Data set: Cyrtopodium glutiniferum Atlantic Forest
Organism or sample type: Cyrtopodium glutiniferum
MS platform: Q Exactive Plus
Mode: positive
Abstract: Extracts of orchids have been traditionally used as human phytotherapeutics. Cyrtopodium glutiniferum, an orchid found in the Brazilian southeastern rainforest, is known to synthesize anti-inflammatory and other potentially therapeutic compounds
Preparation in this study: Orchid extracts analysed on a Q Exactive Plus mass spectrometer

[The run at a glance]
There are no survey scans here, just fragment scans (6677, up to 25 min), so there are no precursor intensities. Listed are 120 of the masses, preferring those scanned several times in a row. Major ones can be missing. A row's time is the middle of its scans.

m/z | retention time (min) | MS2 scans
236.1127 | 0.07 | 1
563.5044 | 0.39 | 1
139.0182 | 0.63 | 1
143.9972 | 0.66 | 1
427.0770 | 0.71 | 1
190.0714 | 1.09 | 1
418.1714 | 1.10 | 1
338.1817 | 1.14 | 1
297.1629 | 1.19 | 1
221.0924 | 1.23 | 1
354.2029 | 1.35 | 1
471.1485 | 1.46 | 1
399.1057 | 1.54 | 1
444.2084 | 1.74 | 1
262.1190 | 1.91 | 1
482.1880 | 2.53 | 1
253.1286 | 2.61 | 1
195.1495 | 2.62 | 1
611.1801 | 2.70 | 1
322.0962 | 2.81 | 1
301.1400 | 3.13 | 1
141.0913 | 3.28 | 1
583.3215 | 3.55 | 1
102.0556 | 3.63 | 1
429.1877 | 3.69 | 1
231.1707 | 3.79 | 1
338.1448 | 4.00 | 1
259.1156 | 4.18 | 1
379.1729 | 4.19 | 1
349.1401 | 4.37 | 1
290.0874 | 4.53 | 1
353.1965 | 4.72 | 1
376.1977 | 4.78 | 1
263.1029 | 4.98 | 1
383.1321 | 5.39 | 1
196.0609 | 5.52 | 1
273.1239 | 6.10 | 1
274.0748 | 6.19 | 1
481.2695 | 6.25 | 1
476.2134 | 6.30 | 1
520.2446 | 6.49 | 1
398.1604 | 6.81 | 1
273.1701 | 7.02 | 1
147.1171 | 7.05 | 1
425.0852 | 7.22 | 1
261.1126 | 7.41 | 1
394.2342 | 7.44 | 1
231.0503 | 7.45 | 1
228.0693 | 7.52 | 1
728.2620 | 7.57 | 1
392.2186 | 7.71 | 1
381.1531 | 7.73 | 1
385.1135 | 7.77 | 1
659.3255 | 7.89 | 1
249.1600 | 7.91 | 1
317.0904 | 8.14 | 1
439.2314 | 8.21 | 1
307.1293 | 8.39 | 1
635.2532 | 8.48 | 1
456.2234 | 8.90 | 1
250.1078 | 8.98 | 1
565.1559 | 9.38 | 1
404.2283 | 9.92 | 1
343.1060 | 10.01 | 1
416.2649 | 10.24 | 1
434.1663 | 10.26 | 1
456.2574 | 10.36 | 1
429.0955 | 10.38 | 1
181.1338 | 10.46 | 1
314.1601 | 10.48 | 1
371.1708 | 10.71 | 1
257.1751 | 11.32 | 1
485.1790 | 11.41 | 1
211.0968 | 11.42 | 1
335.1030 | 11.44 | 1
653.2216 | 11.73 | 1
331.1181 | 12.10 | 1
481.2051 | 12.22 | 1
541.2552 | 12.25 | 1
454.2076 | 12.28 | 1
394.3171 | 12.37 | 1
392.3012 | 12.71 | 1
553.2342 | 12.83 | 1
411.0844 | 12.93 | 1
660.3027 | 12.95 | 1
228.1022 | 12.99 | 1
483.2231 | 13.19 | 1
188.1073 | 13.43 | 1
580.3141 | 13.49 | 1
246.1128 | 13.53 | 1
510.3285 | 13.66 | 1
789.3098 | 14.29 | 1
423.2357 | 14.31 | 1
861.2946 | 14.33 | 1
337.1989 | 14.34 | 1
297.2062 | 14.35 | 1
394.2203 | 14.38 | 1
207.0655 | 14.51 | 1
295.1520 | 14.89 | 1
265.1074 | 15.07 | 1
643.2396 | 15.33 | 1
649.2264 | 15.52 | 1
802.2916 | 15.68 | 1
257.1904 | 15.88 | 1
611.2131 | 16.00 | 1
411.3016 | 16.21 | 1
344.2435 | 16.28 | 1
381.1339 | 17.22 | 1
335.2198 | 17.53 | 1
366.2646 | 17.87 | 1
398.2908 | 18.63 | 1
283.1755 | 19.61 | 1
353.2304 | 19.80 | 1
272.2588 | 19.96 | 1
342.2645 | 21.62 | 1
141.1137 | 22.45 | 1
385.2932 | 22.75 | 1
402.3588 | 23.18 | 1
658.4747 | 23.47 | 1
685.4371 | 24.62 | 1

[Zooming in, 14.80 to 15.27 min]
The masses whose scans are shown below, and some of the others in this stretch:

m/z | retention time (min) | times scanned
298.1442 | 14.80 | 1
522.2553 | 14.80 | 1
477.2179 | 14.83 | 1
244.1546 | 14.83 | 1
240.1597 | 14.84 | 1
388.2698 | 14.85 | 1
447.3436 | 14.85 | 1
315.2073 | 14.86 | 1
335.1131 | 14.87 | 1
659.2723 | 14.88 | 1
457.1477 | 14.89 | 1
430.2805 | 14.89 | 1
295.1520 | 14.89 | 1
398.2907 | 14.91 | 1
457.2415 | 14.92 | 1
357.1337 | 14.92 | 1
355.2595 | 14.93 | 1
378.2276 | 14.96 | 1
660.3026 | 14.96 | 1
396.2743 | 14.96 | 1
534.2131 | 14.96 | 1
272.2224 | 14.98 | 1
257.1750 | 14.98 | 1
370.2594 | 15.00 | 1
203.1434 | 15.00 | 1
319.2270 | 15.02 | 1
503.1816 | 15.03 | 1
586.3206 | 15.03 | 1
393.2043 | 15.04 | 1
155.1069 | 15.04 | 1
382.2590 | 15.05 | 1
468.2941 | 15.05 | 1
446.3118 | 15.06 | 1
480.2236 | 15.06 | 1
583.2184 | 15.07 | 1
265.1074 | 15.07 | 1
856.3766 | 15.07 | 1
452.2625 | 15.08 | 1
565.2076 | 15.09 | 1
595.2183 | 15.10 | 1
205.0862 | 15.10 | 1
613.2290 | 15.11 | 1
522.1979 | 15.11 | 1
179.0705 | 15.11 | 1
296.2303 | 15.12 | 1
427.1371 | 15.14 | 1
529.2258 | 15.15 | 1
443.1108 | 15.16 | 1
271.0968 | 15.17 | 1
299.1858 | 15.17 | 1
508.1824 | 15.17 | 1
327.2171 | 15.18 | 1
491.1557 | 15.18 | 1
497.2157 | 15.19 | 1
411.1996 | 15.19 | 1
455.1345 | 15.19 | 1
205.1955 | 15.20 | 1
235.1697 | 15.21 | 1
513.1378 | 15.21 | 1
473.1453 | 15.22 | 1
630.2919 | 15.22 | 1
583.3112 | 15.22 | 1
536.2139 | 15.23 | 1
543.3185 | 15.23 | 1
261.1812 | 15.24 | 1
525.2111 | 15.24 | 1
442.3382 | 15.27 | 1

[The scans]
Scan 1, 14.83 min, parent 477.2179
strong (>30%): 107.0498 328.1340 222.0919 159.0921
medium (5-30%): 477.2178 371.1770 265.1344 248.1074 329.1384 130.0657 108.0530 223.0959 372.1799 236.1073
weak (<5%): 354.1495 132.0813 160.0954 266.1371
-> C31H29N2O3+; most likely C31H28N2O3 as [M+H]+. No structure assigned. (p = 0.91).
Peak formulas, by exact mass: 107.0498 = C7H7O+ | 130.0657 = C9H8N+ | 159.0921 = C10H11N2+ | 222.0919 = C15H12NO+ | 248.1074 = C17H14NO+ | 265.1344 = C17H17N2O+ | 328.1340 = C22H18NO2+ | 371.1770 = C24H23N2O2+ | 477.2178 = precursor

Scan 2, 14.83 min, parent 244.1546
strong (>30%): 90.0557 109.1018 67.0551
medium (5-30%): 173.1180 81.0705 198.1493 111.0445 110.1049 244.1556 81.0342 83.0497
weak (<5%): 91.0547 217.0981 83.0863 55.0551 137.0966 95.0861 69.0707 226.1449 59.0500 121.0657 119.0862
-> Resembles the [M+H]+ spectrum of 3-hydroxynonanoyl alanine (CCCCCCC(O)CC(=O)NC(C)C(=O)O, m/z 246.1700); the precursor differs by -H2. So [M+H]+ of C12H21NO4. The formula is firmer than the structure.
Peak formulas, by exact mass: 55.0551 = C4H7+ | 67.0551 = C5H7+ | 69.0707 = C5H9+ | 81.0342 = C5H5O+ | 81.0705 = C6H9+ | 83.0497 = C5H7O+ | 90.0557 = C3H8NO2+ | 91.0547 = C7H7+ | 95.0861 = C7H11+ | 109.1018 = C8H13+ | 119.0862 = C9H11+ | 137.0966 = C9H13O+ | 198.1493 = C11H20NO2+ (CH2O2 lost) | 226.1449 = C12H20NO3+ (H2O lost) | 244.1556 = precursor

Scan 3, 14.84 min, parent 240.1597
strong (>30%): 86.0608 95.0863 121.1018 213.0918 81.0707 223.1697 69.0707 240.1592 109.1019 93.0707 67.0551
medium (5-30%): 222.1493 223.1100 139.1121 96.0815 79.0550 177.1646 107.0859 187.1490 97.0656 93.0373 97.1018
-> Composition C13H22NO3+; not identified further. (p = 0.94).
Peak formulas, by exact mass: 67.0551 = C5H7+ | 69.0707 = C5H9+ | 79.0550 = C6H7+ | 81.0707 = C6H9+ | 86.0608 = C4H8NO+ | 93.0707 = C7H9+ | 95.0863 = C7H11+ | 96.0815 = C6H10N+ | 97.0656 = C6H9O+ | 97.1018 = C7H13+ | 107.0859 = C8H11+ | 109.1019 = C8H13+ | 121.1018 = C9H13+ | 139.1121 = C9H15O+ | 222.1493 = C13H20NO2+ (H2O lost) | 240.1592 = precursor

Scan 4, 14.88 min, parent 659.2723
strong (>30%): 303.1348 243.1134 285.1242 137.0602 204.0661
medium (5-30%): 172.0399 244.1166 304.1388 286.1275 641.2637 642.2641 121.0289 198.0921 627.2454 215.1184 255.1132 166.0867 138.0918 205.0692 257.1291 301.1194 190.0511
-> C35H39N4O9+; most likely C35H38N4O9 as [M+H]+. No structure assigned. (p = 0.93). Class: Tetrapyrroles and derivatives.
Candidates for C35H38N4O9 [M+H]+, with the chance of each: COC(=O)C1C(=O)c2c([nH]c(Cc3[nH]c(C=O)c(C)c3CCO)c2C)C1c1[nH]c(C=C2NC(=O)C(C3CO3)=C2C)c(C)c1CCC(=O)O (in silico) (0.10) | none of these (0.90)
Peak formulas, by exact mass: 121.0289 = C7H5O2+ | 137.0602 = C8H9O2+ | 138.0918 = C8H12NO+ | 166.0867 = C9H12NO2+ | 172.0399 = C10H6NO2+ | 190.0511 = C10H8NO3+ | 198.0921 = C13H12NO+ | 204.0661 = C11H10NO3+ | 215.1184 = C13H15N2O+ | 243.1134 = C14H15N2O2+ | 257.1291 = C15H17N2O2+ | 285.1242 = C16H17N2O3+ | 301.1194 = C16H17N2O4+ | 303.1348 = C16H19N2O4+ | 641.2637 = C35H37N4O8+ (H2O lost)

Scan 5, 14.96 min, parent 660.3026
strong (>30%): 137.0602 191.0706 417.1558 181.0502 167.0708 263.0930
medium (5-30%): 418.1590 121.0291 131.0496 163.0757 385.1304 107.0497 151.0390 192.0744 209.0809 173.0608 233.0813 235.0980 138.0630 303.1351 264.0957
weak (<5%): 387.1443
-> C34H46NO12+; most likely C34H42O12 as [M+NH4]+. No structure assigned. (p = 0.99). Class: Furanoid lignans.
Candidates for C34H42O12 [M+NH4]+, with the chance of each: CCOC(c1ccc(O)c(OC)c1)C(CO)Oc1c(OC)cc(C2OCC3C(c4cc(OC)c(O)c(OC)c4)OCC23)cc1OC (in silico) (0.10) | none of these (0.90)
Peak formulas, by exact mass: 107.0497 = C7H7O+ | 121.0291 = C7H5O2+ | 131.0496 = C9H7O+ | 137.0602 = C8H9O2+ | 151.0390 = C8H7O3+ | 163.0757 = C10H11O2+ | 167.0708 = C9H11O3+ | 173.0608 = C11H9O2+ | 181.0502 = C9H9O4+ | 191.0706 = C11H11O3+ | 233.0813 = C13H13O4+ | 235.0980 = C13H15O4+ | 263.0930 = C14H15O5+ | 385.1304 = C21H21O7+ | 417.1558 = C22H25O8+

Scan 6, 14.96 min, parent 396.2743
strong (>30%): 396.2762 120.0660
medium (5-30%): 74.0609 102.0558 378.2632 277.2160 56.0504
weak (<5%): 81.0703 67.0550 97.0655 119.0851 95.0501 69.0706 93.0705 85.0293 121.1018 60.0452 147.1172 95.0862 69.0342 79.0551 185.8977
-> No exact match. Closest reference: FA 18:3 amide of threonine ([M+H]+ 380.2795), shifted by +15.9949 (+O). So [M+H]+ of C22H37NO5. The scaffold is a hypothesis.
Peak formulas, by exact mass: 56.0504 = C3H6N+ | 67.0550 = C5H7+ | 69.0706 = C5H9+ | 74.0609 = C3H8NO+ | 79.0551 = C6H7+ | 81.0703 = C6H9+ | 93.0705 = C7H9+ | 95.0501 = C6H7O+ | 95.0862 = C7H11+ | 97.0655 = C6H9O+ | 102.0558 = C4H8NO2+ | 120.0660 = C4H10NO3+ | 121.1018 = C9H13+ | 147.1172 = C11H15+ | 396.2762 = precursor

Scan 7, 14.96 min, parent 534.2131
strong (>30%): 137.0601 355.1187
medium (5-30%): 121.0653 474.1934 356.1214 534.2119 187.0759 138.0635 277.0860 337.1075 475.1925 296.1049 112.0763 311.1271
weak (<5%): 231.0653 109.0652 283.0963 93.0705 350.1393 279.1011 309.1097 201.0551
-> C30H32NO8+; most likely C30H31NO8 as [M+H]+. No structure assigned. (p = 0.96).
Peak formulas, by exact mass: 93.0705 = C7H9+ | 109.0652 = C7H9O+ | 112.0763 = C6H10NO+ | 121.0653 = C8H9O+ | 137.0601 = C8H9O2+ | 187.0759 = C12H11O2+ | 355.1187 = C20H19O6+ | 474.1934 = C28H28NO6+ (C2H4O2 lost) | 534.2119 = precursor

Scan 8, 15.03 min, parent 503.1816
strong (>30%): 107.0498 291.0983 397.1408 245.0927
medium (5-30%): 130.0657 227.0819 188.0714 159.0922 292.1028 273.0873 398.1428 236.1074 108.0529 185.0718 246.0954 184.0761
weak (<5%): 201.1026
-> C28H27N2O7+; most likely C28H26N2O7 as [M+H]+. No structure assigned. (p = 0.97). Class: Carboxylic acids and derivatives.
Peak formulas, by exact mass: 107.0498 = C7H7O+ | 130.0657 = C9H8N+ | 159.0922 = C10H11N2+ | 184.0761 = C12H10NO+ | 185.0718 = C11H9N2O+ | 188.0714 = C11H10NO2+ | 201.1026 = C12H13N2O+ | 227.0819 = C13H11N2O2+ | 236.1074 = C16H14NO+ | 245.0927 = C13H13N2O3+ | 291.0983 = C14H15N2O5+ | 397.1408 = C21H21N2O6+

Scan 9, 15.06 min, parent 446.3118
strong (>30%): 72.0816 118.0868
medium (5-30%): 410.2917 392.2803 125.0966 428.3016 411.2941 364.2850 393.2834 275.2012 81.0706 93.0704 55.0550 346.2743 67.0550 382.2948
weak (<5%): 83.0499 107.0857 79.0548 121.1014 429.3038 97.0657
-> C23H44NO7+; most likely C23H43NO7 as [M+H]+. No structure assigned. (p = 0.79).
Peak formulas, by exact mass: 55.0550 = C4H7+ | 67.0550 = C5H7+ | 72.0816 = C4H10N+ | 81.0706 = C6H9+ | 83.0499 = C5H7O+ | 93.0704 = C7H9+ | 118.0868 = C5H12NO2+ | 125.0966 = C8H13O+ | 410.2917 = C23H40NO5+ (2 H2O lost)

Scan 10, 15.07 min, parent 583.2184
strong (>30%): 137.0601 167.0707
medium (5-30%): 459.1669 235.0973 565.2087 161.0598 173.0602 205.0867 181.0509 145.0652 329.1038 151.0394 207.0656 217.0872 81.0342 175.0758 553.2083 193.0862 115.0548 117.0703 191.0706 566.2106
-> Composition C31H35O11+; not identified further. (p = 1.00).
Peak formulas, by exact mass: 81.0342 = C5H5O+ | 115.0548 = C9H7+ | 117.0703 = C9H9+ | 137.0601 = C8H9O2+ | 145.0652 = C10H9O+ | 151.0394 = C8H7O3+ | 161.0598 = C10H9O2+ | 167.0707 = C9H11O3+ | 173.0602 = C11H9O2+ | 175.0758 = C11H11O2+ | 181.0509 = C9H9O4+ | 191.0706 = C11H11O3+ | 193.0862 = C11H13O3+ | 205.0867 = C12H13O3+ | 207.0656 = C11H11O4+ | 217.0872 = C13H13O3+ | 235.0973 = C13H15O4+ | 329.1038 = C18H17O6+ | 459.1669 = C24H27O9+ | 553.2083 = C30H33O10+ (CH2O lost) | 565.2087 = C31H33O10+ (H2O lost)

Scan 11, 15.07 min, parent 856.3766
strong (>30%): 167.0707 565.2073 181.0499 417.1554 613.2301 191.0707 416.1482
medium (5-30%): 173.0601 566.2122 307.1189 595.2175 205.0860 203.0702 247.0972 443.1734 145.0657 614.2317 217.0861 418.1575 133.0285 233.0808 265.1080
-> C44H58NO16+; most likely C44H54O16 as [M+NH4]+. No structure assigned. (p = 0.93). Class: Furanoid lignans.
Peak formulas, by exact mass: 133.0285 = C8H5O2+ | 145.0657 = C10H9O+ | 167.0707 = C9H11O3+ | 173.0601 = C11H9O2+ | 181.0499 = C9H9O4+ | 191.0707 = C11H11O3+ | 247.0972 = C14H15O4+ | 265.1080 = C14H17O5+ | 307.1189 = C16H19O6+ | 416.1482 = C22H24O8+• | 417.1554 = C22H25O8+ | 443.1734 = C24H27O8+ | 613.2301 = C32H37O12+

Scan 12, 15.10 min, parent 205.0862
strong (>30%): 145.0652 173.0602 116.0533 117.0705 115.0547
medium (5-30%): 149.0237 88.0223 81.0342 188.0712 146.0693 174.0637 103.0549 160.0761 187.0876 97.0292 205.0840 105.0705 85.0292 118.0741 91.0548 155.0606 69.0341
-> Composition C12H13O3+; not identified further. (p = 1.00).
Peak formulas, by exact mass: 69.0341 = C4H5O+ | 81.0342 = C5H5O+ | 85.0292 = C4H5O2+ | 91.0548 = C7H7+ | 97.0292 = C5H5O2+ | 103.0549 = C8H7+ | 105.0705 = C8H9+ | 115.0547 = C9H7+ (C3H6O3 lost) | 117.0705 = C9H9+ (C3H4O3 lost) | 145.0652 = C10H9O+ (C2H4O2 lost) | 149.0237 = C8H5O3+ (C4H8 lost) | 173.0602 = C11H9O2+ (CH4O lost)

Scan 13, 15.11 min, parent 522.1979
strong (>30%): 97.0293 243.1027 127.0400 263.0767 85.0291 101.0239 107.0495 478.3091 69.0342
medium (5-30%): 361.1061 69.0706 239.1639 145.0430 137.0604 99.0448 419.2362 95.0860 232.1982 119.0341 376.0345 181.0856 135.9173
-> C25H32NO11+; most likely C25H28O11 as [M+NH4]+. No structure assigned. (p = 0.98). Class: Stilbenes.
Peak formulas, by exact mass: 69.0342 = C4H5O+ | 69.0706 = C5H9+ | 85.0291 = C4H5O2+ | 95.0860 = C7H11+ | 97.0293 = C5H5O2+ | 99.0448 = C5H7O2+ | 101.0239 = C4H5O3+ | 107.0495 = C7H7O+ | 119.0341 = C4H7O4+ | 127.0400 = C6H7O3+ | 137.0604 = C8H9O2+ | 243.1027 = C15H15O3+ | 263.0767 = C10H15O8+

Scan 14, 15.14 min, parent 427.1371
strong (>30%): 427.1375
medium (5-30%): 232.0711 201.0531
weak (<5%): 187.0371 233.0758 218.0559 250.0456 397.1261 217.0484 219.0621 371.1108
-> C21H24NaO8+; most likely C21H24O8 as [M+Na]+. No structure assigned. (p = 0.97).
Candidates for C21H24O8 [M+Na]+, with the chance of each: COc1cc(C(=O)C(CO)Oc2c(OC)cc(C=CCO)cc2OC)ccc1O (0.43) | Nitidanin, COc1cc(C2Oc3cc(C=CCO)cc(OC)c3OC2CO)cc(OC)c1O (0.09) | COc1cc(C=CCO)cc(OC)c1OC(CO)C(O)c1ccc2c(c1)OCO2 (in silico) (0.03) | none of these (0.45)
Peak formulas, by exact mass: 187.0371 = C9H8NaO3+ | 201.0531 = C10H10NaO3+ | 217.0484 = C10H10NaO4+ | 232.0711 = C11H13NaO4+• | 427.1375 = precursor

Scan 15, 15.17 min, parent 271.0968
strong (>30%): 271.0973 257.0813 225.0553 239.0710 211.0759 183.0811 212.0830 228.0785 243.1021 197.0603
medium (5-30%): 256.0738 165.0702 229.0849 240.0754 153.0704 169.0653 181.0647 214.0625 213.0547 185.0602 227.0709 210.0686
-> Composition C16H15O4+; not identified further. May be an in-source fragment. (p = 1.00).
Peak formulas, by exact mass: 153.0704 = C12H9+ | 165.0702 = C13H9+ | 169.0653 = C12H9O+ | 183.0811 = C13H11O+ (C3H4O3 lost) | 185.0602 = C12H9O2+ (C4H6O2 lost) | 197.0603 = C13H9O2+ (C3H6O2 lost) | 210.0686 = C14H10O2+• | 211.0759 = C14H11O2+ (C2H4O2 lost) | 225.0553 = C14H9O3+ (C2H6O lost) | 227.0709 = C14H11O3+ (C2H4O lost) | 228.0785 = C14H12O3+• | 239.0710 = C15H11O3+ (CH4O lost) | 243.1021 = C15H15O3+ (CO lost) | 256.0738 = C15H12O4+• | 257.0813 = C15H13O4+ (CH2 lost) | 271.0973 = precursor

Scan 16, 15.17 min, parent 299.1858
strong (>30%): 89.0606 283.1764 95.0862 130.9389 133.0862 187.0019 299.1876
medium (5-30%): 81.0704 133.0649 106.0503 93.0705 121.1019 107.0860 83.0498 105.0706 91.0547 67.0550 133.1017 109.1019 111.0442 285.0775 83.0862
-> Best ion formula, uncertain: C16H27O5+. (p = 0.59).
Peak formulas, by exact mass: 67.0550 = C5H7+ | 81.0704 = C6H9+ | 83.0498 = C5H7O+ | 83.0862 = C6H11+ | 89.0606 = C4H9O2+ | 91.0547 = C7H7+ | 93.0705 = C7H9+ | 95.0862 = C7H11+ | 105.0706 = C8H9+ | 107.0860 = C8H11+ | 109.1019 = C8H13+ | 111.0442 = C6H7O2+ | 121.1019 = C9H13+ | 133.0649 = C9H9O+ | 133.0862 = C6H13O3+ | 133.1017 = C10H13+ | 299.1876 = precursor

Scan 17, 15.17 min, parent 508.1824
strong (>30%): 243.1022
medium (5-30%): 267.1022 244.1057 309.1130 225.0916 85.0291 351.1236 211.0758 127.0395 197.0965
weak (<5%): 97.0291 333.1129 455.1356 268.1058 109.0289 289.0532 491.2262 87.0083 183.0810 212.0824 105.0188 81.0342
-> C24H30NO11+; most likely C24H26O11 as [M+NH4]+. No structure assigned. (p = 1.00).
Peak formulas, by exact mass: 85.0291 = C4H5O2+ | 97.0291 = C5H5O2+ | 127.0395 = C6H7O3+ | 197.0965 = C14H13O+ | 211.0758 = C14H11O2+ | 225.0916 = C15H13O2+ | 243.1022 = C15H15O3+ | 267.1022 = C17H15O3+ | 309.1130 = C19H17O4+ | 351.1236 = C21H19O5+

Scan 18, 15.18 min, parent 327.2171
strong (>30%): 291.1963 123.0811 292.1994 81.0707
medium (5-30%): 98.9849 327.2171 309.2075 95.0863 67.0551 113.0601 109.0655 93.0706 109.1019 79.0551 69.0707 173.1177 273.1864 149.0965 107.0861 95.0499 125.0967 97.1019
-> Composition C18H31O5+; not identified further. (p = 1.00).
Peak formulas, by exact mass: 67.0551 = C5H7+ | 69.0707 = C5H9+ | 79.0551 = C6H7+ | 81.0707 = C6H9+ | 93.0706 = C7H9+ | 95.0499 = C6H7O+ | 95.0863 = C7H11+ | 97.1019 = C7H13+ | 107.0861 = C8H11+ | 109.0655 = C7H9O+ | 109.1019 = C8H13+ | 113.0601 = C6H9O2+ | 123.0811 = C8H11O+ | 125.0967 = C8H13O+ | 149.0965 = C10H13O+ | 173.1177 = C9H17O3+ | 273.1864 = C18H25O2+ (3 H2O lost) | 291.1963 = C18H27O3+ (2 H2O lost) | 309.2075 = C18H29O4+ (H2O lost) | 327.2171 = precursor

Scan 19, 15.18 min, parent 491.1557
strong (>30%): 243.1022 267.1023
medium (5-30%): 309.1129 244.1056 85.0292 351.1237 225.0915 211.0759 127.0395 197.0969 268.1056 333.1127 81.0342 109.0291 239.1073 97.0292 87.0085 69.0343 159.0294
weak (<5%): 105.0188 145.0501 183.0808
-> Elutes with scan 17, and together they fit one molecule, C24H26O11, as [M+NH4]+ there and [M+H]+ here. That would make the ion C24H27O11+.
Peak formulas, by exact mass: 69.0343 = C4H5O+ | 81.0342 = C5H5O+ | 85.0292 = C4H5O2+ | 87.0085 = C3H3O3+ | 97.0292 = C5H5O2+ | 105.0188 = C3H5O4+ | 109.0291 = C6H5O2+ | 127.0395 = C6H7O3+ | 145.0501 = C6H9O4+ | 159.0294 = C6H7O5+ | 183.0808 = C13H11O+ | 197.0969 = C14H13O+ | 211.0759 = C14H11O2+ | 225.0915 = C15H13O2+ | 239.1073 = C16H15O2+ | 243.1022 = C15H15O3+ | 267.1023 = C17H15O3+ | 309.1129 = C19H17O4+ | 351.1237 = C21H19O5+

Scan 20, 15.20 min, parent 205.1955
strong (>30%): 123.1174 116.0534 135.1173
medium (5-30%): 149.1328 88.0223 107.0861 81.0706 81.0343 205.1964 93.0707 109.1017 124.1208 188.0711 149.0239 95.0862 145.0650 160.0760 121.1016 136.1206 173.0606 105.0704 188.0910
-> Composition C15H25+; not identified further. (p = 1.00).
Peak formulas, by exact mass: 81.0706 = C6H9+ | 93.0707 = C7H9+ | 95.0862 = C7H11+ | 105.0704 = C8H9+ | 107.0861 = C8H11+ (C7H14 lost) | 109.1017 = C8H13+ (C7H12 lost) | 121.1016 = C9H13+ (C6H12 lost) | 123.1174 = C9H15+ (C6H10 lost) | 135.1173 = C10H15+ (C5H10 lost) | 149.1328 = C11H17+ (C4H8 lost) | 205.1964 = precursor

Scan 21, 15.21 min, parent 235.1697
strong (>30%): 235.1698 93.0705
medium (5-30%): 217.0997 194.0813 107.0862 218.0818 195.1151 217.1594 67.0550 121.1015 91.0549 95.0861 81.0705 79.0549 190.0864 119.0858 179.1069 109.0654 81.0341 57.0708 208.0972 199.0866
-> Composition C15H23O2+; not identified further. (p = 1.00).
Peak formulas, by exact mass: 57.0708 = C4H9+ | 67.0550 = C5H7+ | 79.0549 = C6H7+ | 81.0341 = C5H5O+ | 81.0705 = C6H9+ | 91.0549 = C7H7+ | 93.0705 = C7H9+ | 95.0861 = C7H11+ | 107.0862 = C8H11+ | 109.0654 = C7H9O+ | 119.0858 = C9H11+ | 121.1015 = C9H13+ | 179.1069 = C11H15O2+ (C4H8 lost) | 217.1594 = C15H21O+ (H2O lost) | 235.1698 = precursor

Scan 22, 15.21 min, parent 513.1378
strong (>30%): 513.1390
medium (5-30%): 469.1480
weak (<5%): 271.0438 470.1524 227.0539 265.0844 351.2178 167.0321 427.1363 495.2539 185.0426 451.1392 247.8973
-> Elutes with scan 17, and the two masses fit one molecule, C24H26O11, as [M+NH4]+ there and [M+Na]+ here. The ion is then C24H26NaO11+.
Peak formulas, by exact mass: 167.0321 = C6H8NaO4+ | 185.0426 = C6H10NaO5+ | 227.0539 = C8H12NaO6+ | 265.0844 = C15H14NaO3+ | 271.0438 = C9H12NaO8+ | 451.1392 = C23H24NaO8+ (CH2O3 lost) | 469.1480 = C23H26NaO9+ (CO2 lost) | 513.1390 = precursor

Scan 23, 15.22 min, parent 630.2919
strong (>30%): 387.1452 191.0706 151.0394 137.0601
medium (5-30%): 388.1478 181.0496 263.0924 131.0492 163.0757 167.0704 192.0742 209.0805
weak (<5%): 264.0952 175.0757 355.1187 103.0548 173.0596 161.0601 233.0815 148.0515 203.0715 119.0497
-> C33H44NO11+; most likely C33H40O11 as [M+NH4]+. No structure assigned. (p = 0.95).
Peak formulas, by exact mass: 131.0492 = C9H7O+ | 137.0601 = C8H9O2+ | 151.0394 = C8H7O3+ | 163.0757 = C10H11O2+ | 167.0704 = C9H11O3+ | 181.0496 = C9H9O4+ | 191.0706 = C11H11O3+ | 263.0924 = C14H15O5+ | 387.1452 = C21H23O7+

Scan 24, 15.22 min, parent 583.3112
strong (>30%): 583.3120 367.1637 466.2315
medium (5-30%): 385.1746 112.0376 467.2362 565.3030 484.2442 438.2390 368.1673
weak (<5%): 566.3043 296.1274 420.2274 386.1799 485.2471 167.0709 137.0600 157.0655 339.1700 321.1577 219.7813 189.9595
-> C29H44N4NaO7+; most likely C29H44N4O7 as [M+Na]+. No structure assigned. (p = 0.96).
Peak formulas, by exact mass: 112.0376 = C3H7NNaO2+ | 137.0600 = C8H9O2+ | 157.0655 = C11H9O+ | 167.0709 = C9H11O3+ | 296.1274 = C16H19NNaO3+ | 420.2274 = C23H31N3NaO3+ | 438.2390 = C23H33N3NaO4+ | 484.2442 = C24H35N3NaO6+ (C5H9NO lost) | 565.3030 = C29H42N4NaO6+ (H2O lost) | 583.3120 = precursor

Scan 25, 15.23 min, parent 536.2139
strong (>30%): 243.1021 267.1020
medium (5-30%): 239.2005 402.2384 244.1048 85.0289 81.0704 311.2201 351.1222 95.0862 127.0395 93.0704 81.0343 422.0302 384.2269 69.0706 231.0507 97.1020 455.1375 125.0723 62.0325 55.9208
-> C26H34NO11+; most likely C26H30O11 as [M+NH4]+. No structure assigned. (p = 0.93).
Peak formulas, by exact mass: 69.0706 = C5H9+ | 81.0343 = C5H5O+ | 81.0704 = C6H9+ | 85.0289 = C4H5O2+ | 93.0704 = C7H9+ | 95.0862 = C7H11+ | 97.1020 = C7H13+ | 127.0395 = C6H7O3+ | 231.0507 = C9H11O7+ | 243.1021 = C15H15O3+ | 455.1375 = C24H23O9+

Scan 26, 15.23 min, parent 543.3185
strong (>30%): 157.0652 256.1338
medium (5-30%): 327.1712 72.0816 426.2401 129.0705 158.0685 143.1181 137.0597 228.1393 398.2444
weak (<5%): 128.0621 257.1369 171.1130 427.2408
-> C29H43N4O6+; most likely C29H42N4O6 as [M+H]+. No structure assigned. (p = 0.91).
Candidates for C29H42N4O6 [M+H]+, with the chance of each: Arthroamide, CC1NC(=O)C(C(C)C)NC(=O)CC(C=Cc2ccccc2)OC(=O)C(C(C)C)NC(=O)C(C(C)C)NC1=O (0.19) | CC(NC(=O)C(NC(=O)C=CC=Cc1ccccc1)C(C)C)C(=O)NC(C(=O)NC(C(=O)O)C(C)C)C(C)C (in silico) (0.08) | none of these (0.73)
Peak formulas, by exact mass: 72.0816 = C4H10N+ | 129.0705 = C10H9+ | 137.0597 = C8H9O2+ | 143.1181 = C7H15N2O+ | 157.0652 = C11H9O+ | 228.1393 = C15H18NO+ | 256.1338 = C16H18NO2+ | 327.1712 = C19H23N2O3+ | 426.2401 = C24H32N3O4+

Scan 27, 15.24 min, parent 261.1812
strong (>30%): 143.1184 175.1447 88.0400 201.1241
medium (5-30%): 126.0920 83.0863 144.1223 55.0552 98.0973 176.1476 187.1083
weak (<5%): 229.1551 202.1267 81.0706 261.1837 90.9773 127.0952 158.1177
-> C12H25N2O4+; most likely C12H24N2O4 as [M+H]+. No structure assigned. (p = 0.93). Class: Carboxylic acids and derivatives.
Peak formulas, by exact mass: 55.0552 = C4H7+ | 83.0863 = C6H11+ | 88.0400 = C3H6NO2+ | 98.0973 = C6H12N+ | 126.0920 = C7H12NO+ | 143.1184 = C7H15N2O+ | 175.1447 = C8H19N2O2+ (C4H6O2 lost) | 187.1083 = C8H15N2O3+ (C4H10O lost) | 201.1241 = C9H17N2O3+ (C3H8O lost) | 229.1551 = C11H21N2O3+ (CH4O lost) | 261.1837 = precursor

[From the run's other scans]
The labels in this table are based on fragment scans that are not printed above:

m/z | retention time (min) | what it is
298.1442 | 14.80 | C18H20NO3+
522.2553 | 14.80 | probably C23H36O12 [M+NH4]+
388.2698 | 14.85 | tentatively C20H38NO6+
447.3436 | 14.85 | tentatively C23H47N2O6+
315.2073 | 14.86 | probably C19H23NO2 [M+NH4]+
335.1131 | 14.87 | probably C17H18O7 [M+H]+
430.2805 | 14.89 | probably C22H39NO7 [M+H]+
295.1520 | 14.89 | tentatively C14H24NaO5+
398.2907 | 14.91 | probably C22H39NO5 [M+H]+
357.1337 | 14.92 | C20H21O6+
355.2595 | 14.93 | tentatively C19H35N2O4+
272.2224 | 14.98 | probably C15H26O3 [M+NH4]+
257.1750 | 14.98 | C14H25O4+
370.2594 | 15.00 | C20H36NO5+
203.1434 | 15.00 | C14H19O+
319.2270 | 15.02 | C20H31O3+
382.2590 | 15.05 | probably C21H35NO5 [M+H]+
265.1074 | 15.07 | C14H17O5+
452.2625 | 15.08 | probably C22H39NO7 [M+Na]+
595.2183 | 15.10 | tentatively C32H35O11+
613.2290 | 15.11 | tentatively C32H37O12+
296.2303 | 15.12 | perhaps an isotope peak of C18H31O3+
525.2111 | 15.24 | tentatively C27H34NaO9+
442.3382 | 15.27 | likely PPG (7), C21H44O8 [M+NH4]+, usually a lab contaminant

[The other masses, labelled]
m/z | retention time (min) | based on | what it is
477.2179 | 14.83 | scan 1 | probably C31H28N2O3 [M+H]+
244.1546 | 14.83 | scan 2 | probably C12H21NO4 [M+H]+
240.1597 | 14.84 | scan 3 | C13H22NO3+
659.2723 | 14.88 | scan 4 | probably C35H38N4O9 [M+H]+
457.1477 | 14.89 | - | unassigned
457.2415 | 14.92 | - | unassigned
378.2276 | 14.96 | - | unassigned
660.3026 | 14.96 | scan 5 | probably C34H42O12 [M+NH4]+
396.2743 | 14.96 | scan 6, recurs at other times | probably C22H37NO5 [M+H]+ (perhaps background, or a peak's tail)
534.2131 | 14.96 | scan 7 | probably C30H31NO8 [M+H]+
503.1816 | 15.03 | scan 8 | probably C28H26N2O7 [M+H]+
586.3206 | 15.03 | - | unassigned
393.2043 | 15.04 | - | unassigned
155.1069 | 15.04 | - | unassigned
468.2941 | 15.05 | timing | probably [M+Na]+ of the molecule that gives 446.3118 (C23H43NO7)
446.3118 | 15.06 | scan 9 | probably C23H43NO7 [M+H]+
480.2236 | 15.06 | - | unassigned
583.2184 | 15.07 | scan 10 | C31H35O11+
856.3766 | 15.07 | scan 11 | probably C44H54O16 [M+NH4]+
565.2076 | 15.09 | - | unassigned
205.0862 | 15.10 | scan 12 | C12H13O3+
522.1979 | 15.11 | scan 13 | probably C25H28O11 [M+NH4]+
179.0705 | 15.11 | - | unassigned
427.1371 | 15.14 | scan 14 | probably C21H24O8 [M+Na]+
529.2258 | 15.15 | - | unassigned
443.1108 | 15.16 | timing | probably [M+K]+ of the molecule that gives 427.1371 (C21H24O8)
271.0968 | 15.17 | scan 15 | C16H15O4+
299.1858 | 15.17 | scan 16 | tentatively C16H27O5+
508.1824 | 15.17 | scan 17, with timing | probably [M+NH4]+ of the molecule that gives 491.1557 (C24H26O11)
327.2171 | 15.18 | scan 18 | C18H31O5+
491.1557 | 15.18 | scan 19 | probably C24H26O11 [M+H]+
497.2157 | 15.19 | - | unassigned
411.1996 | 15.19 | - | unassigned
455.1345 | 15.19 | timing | probably [M+H-2H2O]+ of the molecule that gives 491.1557 (C24H26O11)
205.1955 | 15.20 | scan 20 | C15H25+
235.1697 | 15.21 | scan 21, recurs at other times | C15H23O2+ (perhaps background, or a peak's tail)
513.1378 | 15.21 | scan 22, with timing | probably [M+Na]+ of the molecule that gives 491.1557 (C24H26O11)
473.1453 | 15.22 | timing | probably [M+H-H2O]+ of the molecule that gives 491.1557 (C24H26O11)
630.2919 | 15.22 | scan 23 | probably C33H40O11 [M+NH4]+
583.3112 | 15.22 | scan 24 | probably C29H44N4O7 [M+Na]+
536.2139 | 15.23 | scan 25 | probably C26H30O11 [M+NH4]+
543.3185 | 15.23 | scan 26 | probably C29H42N4O6 [M+H]+
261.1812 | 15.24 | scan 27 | probably C12H24N2O4 [M+H]+

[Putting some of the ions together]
- At 15.06 min, 2 masses probably come from one molecule, C23H43NO7: 446.3118 [M+H]+ and 468.2941 [M+Na]+.
- At 15.14 min, 2 masses probably come from one molecule, C21H24O8: 427.1371 [M+Na]+ and 443.1108 [M+K]+.
- At 15.18 min, 5 masses probably come from one molecule, C24H26O11: 491.1557 [M+H]+, 513.1378 [M+Na]+, 508.1824 [M+NH4]+, 473.1453 [M+H-H2O]+ and 455.1345 [M+H-2H2O]+.